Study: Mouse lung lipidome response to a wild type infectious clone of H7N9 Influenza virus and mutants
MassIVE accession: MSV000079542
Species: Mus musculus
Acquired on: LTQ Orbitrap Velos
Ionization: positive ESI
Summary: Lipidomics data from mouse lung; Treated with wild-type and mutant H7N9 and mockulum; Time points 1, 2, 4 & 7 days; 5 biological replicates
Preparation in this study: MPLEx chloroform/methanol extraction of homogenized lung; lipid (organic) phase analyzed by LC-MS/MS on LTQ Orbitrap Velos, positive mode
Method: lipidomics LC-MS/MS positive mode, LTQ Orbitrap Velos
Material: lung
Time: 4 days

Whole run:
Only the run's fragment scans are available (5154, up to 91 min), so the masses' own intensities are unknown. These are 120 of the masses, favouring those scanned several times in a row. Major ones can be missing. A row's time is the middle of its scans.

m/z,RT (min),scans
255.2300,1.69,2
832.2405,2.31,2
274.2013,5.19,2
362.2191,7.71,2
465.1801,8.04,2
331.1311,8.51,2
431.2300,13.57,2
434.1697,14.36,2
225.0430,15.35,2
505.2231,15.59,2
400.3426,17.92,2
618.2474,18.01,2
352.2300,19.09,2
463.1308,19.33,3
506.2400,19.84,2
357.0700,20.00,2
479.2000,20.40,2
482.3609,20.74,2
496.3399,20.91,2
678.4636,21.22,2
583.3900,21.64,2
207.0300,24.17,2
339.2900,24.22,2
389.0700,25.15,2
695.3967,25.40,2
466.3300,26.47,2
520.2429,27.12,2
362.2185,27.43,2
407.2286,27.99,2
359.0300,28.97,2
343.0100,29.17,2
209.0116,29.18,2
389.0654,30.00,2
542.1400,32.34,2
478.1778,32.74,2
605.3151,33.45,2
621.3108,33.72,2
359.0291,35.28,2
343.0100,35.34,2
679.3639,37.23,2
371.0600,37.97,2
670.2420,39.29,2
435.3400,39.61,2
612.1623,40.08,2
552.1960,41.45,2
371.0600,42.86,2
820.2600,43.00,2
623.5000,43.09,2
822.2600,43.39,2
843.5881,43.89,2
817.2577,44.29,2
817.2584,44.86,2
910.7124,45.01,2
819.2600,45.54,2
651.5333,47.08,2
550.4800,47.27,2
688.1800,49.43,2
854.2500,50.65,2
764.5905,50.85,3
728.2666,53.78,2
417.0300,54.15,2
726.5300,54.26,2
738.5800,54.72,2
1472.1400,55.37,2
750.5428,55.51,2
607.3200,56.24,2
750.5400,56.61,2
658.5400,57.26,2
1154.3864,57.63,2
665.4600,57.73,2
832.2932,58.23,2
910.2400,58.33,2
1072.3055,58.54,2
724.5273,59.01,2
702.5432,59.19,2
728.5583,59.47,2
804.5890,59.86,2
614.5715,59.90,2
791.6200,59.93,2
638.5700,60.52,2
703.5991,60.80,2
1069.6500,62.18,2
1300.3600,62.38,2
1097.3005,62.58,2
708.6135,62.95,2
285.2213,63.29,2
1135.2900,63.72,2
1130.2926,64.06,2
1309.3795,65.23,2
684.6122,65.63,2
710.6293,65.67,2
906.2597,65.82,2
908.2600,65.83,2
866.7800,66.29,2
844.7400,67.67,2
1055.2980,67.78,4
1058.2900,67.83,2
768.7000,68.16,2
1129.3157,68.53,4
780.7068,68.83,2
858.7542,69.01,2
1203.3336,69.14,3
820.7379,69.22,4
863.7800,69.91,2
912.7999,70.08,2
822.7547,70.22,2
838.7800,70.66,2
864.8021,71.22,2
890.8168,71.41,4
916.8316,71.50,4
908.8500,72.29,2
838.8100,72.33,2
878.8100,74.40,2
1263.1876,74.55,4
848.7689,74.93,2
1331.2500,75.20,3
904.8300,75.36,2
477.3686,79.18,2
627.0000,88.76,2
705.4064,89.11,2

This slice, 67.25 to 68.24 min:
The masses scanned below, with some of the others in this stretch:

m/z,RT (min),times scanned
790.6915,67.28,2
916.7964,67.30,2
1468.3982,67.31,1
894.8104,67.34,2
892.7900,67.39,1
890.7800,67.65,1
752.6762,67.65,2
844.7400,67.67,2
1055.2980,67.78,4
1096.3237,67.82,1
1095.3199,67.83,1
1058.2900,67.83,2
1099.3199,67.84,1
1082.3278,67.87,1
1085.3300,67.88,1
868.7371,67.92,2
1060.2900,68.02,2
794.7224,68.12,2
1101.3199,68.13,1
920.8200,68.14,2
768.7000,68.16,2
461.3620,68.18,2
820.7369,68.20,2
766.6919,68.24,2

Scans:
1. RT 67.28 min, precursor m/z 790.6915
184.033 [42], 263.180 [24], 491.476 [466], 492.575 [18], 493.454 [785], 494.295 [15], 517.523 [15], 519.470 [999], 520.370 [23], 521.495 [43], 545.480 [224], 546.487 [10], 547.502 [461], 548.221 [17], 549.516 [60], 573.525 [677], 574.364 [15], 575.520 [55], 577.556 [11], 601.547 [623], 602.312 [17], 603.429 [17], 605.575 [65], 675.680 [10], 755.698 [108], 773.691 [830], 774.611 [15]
The ion is C49H92NO6+. A better scan would help confirm this. Some main peaks are unassigned, so the spectrum may be mixed.

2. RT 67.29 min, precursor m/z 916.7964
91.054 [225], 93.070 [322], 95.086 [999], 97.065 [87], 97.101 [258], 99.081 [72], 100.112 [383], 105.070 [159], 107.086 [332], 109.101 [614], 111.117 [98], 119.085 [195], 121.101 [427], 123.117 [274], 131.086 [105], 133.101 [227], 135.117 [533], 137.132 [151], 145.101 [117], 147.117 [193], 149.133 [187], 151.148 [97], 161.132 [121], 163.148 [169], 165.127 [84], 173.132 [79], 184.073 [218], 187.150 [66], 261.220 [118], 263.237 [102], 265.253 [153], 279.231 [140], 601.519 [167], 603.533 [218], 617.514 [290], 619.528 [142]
Tentative composition C57H106NO7+.
Annotated peaks: 619.528 C39H71O5+; 617.514 C39H69O5+; 603.533 C39H71O4+; 601.519 C39H69O4+; 279.231 C18H31O2+; 265.253 C18H33O+; 263.237 C18H31O+; 261.220 C18H29O+; 173.132 C13H17+; 165.127 C11H17O+; 163.148 C12H19+; 161.132 C12H17+; 151.148 C11H19+; 149.133 C11H17+; 147.117 C11H15+; 145.101 C11H13+; 137.132 C10H17+; 135.117 C10H15+; 133.101 C10H13+; 131.086 C10H11+; 123.117 C9H15+; 121.101 C9H13+; 119.085 C9H11+; 111.117 C8H15+; 109.101 C8H13+; 107.086 C8H11+; 105.070 C8H9+; 99.081 C6H11O+; 97.101 C7H13+; 97.065 C6H9O+; 95.086 C7H11+; 93.070 C7H9+; 91.054 C7H7+

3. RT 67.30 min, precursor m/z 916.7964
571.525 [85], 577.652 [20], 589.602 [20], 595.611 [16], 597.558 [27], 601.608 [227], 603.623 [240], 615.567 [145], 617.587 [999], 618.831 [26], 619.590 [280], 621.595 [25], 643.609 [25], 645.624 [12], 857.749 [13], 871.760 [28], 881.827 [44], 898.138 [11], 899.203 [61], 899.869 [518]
Tentative composition C57H106NO7+. A better scan would help confirm this.

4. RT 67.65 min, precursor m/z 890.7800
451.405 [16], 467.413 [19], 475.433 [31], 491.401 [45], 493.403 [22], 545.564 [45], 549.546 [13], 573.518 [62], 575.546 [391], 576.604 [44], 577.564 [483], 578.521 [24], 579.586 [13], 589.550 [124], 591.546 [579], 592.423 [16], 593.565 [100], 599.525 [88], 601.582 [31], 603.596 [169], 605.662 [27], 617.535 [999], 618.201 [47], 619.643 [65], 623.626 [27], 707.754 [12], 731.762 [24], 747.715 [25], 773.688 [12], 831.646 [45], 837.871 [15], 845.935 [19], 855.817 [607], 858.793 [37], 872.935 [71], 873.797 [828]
The ion is C55H104NO7+. A better scan would help confirm this.

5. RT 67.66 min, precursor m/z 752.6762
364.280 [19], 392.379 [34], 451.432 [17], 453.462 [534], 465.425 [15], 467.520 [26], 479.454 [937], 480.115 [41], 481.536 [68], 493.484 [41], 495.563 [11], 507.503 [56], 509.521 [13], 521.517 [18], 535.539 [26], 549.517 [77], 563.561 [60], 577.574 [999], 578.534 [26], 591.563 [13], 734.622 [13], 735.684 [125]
The ion is C46H90NO6+. A better scan would help confirm this.

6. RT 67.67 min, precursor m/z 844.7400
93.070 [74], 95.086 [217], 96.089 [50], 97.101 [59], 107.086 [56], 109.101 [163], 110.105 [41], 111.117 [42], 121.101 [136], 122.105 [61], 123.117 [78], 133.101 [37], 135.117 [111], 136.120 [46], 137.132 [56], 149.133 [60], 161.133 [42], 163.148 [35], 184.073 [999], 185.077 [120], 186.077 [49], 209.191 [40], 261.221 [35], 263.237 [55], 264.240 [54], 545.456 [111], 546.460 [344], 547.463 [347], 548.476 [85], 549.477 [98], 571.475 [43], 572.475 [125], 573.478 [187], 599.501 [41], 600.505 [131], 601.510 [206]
Small ions: 149.133 C11H17+, 137.132 C10H17+, 135.117 C10H15+, 123.117 C9H15+, 121.101 C9H13+, 109.101 C8H13+, 107.086 C8H11+, 97.101 C7H13+, 95.086 C7H11+, 93.070 C7H9+.

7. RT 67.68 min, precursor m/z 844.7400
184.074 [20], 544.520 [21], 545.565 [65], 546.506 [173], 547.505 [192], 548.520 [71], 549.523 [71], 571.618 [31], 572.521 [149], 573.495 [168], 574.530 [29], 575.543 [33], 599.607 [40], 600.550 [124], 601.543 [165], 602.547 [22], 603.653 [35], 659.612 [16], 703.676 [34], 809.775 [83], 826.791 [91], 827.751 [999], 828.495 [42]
Tentative composition C53H98NO6+. Some main peaks are unassigned, so the spectrum may be mixed.

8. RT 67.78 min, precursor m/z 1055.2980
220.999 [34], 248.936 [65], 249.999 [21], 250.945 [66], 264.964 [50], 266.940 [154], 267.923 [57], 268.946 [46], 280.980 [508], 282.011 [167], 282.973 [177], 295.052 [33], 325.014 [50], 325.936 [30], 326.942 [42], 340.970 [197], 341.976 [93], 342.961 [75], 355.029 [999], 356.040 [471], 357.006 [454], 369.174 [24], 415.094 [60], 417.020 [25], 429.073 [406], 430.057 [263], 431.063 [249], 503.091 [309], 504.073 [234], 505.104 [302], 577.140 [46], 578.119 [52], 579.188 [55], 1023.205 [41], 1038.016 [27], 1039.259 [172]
Likely siloxane background ion. A better scan would help confirm this.

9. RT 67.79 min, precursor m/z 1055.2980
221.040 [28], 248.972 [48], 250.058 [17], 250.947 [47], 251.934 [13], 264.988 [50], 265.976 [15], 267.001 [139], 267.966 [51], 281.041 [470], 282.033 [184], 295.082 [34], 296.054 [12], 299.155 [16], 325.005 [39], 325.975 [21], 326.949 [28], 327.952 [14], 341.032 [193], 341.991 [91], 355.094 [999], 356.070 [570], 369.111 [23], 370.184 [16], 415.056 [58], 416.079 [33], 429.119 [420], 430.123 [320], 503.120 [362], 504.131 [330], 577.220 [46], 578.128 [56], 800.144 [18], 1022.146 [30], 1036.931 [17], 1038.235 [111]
Likely siloxane background ion. A better scan would help confirm this.

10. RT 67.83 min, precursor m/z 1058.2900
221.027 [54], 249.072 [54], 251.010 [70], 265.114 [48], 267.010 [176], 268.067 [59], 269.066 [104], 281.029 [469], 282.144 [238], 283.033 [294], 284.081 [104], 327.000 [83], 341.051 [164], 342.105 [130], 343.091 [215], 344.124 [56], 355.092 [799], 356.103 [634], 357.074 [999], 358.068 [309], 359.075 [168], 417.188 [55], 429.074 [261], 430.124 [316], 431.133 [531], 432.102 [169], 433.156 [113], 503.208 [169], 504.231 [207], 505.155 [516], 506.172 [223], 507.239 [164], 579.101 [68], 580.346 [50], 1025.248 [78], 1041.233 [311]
Likely siloxane background ion. A better scan would help confirm this.

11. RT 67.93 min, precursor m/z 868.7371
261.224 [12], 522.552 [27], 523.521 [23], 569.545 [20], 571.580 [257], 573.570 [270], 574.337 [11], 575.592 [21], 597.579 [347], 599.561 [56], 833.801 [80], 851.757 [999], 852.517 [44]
Tentative composition C55H98NO6+. Some main peaks are unassigned, so the spectrum may be mixed.

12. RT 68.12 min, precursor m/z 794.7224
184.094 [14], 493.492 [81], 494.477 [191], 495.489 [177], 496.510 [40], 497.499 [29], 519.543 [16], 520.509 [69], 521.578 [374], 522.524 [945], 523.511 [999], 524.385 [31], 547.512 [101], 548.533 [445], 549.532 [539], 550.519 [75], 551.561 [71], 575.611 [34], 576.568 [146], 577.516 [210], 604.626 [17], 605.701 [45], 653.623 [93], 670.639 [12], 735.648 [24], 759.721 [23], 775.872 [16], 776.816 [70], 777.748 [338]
The ion is C49H96NO6+.

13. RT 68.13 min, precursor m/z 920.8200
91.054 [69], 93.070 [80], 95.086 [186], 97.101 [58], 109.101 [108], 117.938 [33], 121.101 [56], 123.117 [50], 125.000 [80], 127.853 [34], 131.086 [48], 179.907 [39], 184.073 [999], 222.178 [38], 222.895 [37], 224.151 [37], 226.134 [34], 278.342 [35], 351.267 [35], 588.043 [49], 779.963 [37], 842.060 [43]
Small ions: 121.101 C9H13+, 109.101 C8H13+, 97.101 C7H13+, 95.086 C7H11+, 93.070 C7H9+, 91.054 C7H7+.

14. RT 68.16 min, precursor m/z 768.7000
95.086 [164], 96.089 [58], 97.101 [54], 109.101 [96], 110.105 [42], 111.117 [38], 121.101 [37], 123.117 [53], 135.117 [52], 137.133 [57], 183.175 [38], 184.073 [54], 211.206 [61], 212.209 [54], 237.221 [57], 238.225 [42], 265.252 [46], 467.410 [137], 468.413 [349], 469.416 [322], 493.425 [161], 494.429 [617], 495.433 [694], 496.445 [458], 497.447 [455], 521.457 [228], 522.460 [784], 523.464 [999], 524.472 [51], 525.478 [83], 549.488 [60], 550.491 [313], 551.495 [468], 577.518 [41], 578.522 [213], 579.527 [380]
The ion is C47H92NO6+. What was isolated is the M+2 isotope of that ion.

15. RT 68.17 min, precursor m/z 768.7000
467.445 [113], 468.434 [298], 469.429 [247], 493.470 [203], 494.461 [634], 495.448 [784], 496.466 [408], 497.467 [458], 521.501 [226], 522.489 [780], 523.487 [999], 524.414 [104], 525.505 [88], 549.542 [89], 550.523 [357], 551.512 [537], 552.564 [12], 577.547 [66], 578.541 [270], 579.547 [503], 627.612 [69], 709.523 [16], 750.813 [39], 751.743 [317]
Tentative composition C47H92NO6+. What was isolated is the M+2 isotope of that ion.

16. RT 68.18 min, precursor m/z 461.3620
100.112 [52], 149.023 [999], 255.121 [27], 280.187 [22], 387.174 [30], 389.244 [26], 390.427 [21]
C29H49O4+; most likely C29H48O4 as [M+H]+. No structure assigned.
Annotated peaks: 149.023 C8H5O3+
Structure candidates for C29H48O4 [M+H]+, most likely first: 1-O-decyl 2-O-undecyl benzene-1,2-dicarboxylate, CCCCCCCCCCCOC(=O)c1ccccc1C(=O)OCCCCCCCCCC: 0.16; 2-henicosoxycarbonylbenzoic acid, CCCCCCCCCCCCCCCCCCCCCOC(=O)c1ccccc1C(=O)O: 0.10; 2-O-heptan-2-yl 1-O-tetradecyl benzene-1,2-dicarboxylate, CCCCCCCCCCCCCCOC(=O)c1ccccc1C(=O)OC(C)CCCCC: 0.03; not listed: 0.71

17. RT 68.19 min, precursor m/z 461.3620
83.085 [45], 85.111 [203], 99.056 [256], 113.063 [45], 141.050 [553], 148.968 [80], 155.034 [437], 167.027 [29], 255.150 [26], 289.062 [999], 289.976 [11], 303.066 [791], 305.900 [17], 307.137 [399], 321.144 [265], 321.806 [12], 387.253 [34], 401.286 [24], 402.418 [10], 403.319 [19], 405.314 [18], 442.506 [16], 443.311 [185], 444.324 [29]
The ion is C29H49O4+. A better scan would help confirm this. Some main peaks are unassigned, so the spectrum may be mixed.

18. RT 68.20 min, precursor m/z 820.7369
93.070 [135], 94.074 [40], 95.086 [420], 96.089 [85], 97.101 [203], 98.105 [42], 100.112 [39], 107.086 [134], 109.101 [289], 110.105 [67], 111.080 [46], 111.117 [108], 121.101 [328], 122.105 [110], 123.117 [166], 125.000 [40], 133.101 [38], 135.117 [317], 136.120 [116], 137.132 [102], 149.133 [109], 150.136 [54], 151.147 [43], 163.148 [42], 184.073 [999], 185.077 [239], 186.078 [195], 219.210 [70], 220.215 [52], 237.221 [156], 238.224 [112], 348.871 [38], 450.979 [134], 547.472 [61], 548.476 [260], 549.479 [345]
Small ions: 149.133 C11H17+, 137.132 C10H17+, 135.117 C10H15+, 123.117 C9H15+, 121.101 C9H13+, 111.117 C8H15+, 109.101 C8H13+, 107.086 C8H11+, 97.101 C7H13+, 95.086 C7H11+, 93.070 C7H9+.

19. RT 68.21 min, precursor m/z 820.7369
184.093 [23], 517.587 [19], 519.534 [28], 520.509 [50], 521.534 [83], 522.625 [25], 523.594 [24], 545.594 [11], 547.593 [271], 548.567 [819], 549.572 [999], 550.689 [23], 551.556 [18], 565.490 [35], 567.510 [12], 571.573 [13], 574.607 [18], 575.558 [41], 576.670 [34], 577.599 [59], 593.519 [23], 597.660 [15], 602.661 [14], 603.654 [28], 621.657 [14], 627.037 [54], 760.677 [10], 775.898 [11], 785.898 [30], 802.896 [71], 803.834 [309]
Tentative composition C51H98NO6+. A better scan would help confirm this.

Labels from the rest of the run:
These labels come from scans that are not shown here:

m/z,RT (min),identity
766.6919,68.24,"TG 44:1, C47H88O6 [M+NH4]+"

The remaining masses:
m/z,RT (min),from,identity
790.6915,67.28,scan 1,probably C49H92NO6+ (the spectrum may be mixed)
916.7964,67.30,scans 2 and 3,tentatively C57H106NO7+
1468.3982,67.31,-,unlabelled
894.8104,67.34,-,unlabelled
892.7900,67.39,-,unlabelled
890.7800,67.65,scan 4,probably C55H104NO7+
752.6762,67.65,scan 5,probably C46H90NO6+
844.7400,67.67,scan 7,tentatively C53H98NO6+ (the spectrum may be mixed)
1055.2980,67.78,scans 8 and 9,probably a siloxane background ion
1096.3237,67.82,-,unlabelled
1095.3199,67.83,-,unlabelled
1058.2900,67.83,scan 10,probably a siloxane background ion
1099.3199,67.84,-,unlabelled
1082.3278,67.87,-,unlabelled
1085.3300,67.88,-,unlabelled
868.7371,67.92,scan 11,tentatively C55H98NO6+ (the spectrum may be mixed)
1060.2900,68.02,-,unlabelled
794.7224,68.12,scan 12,probably C49H96NO6+
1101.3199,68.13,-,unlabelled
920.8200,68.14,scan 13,unlabelled
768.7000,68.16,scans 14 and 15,perhaps an isotope peak of C47H92NO6+
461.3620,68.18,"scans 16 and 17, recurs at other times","probably C29H48O4 [M+H]+ (perhaps background, or a peak's tail)"
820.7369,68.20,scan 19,tentatively C51H98NO6+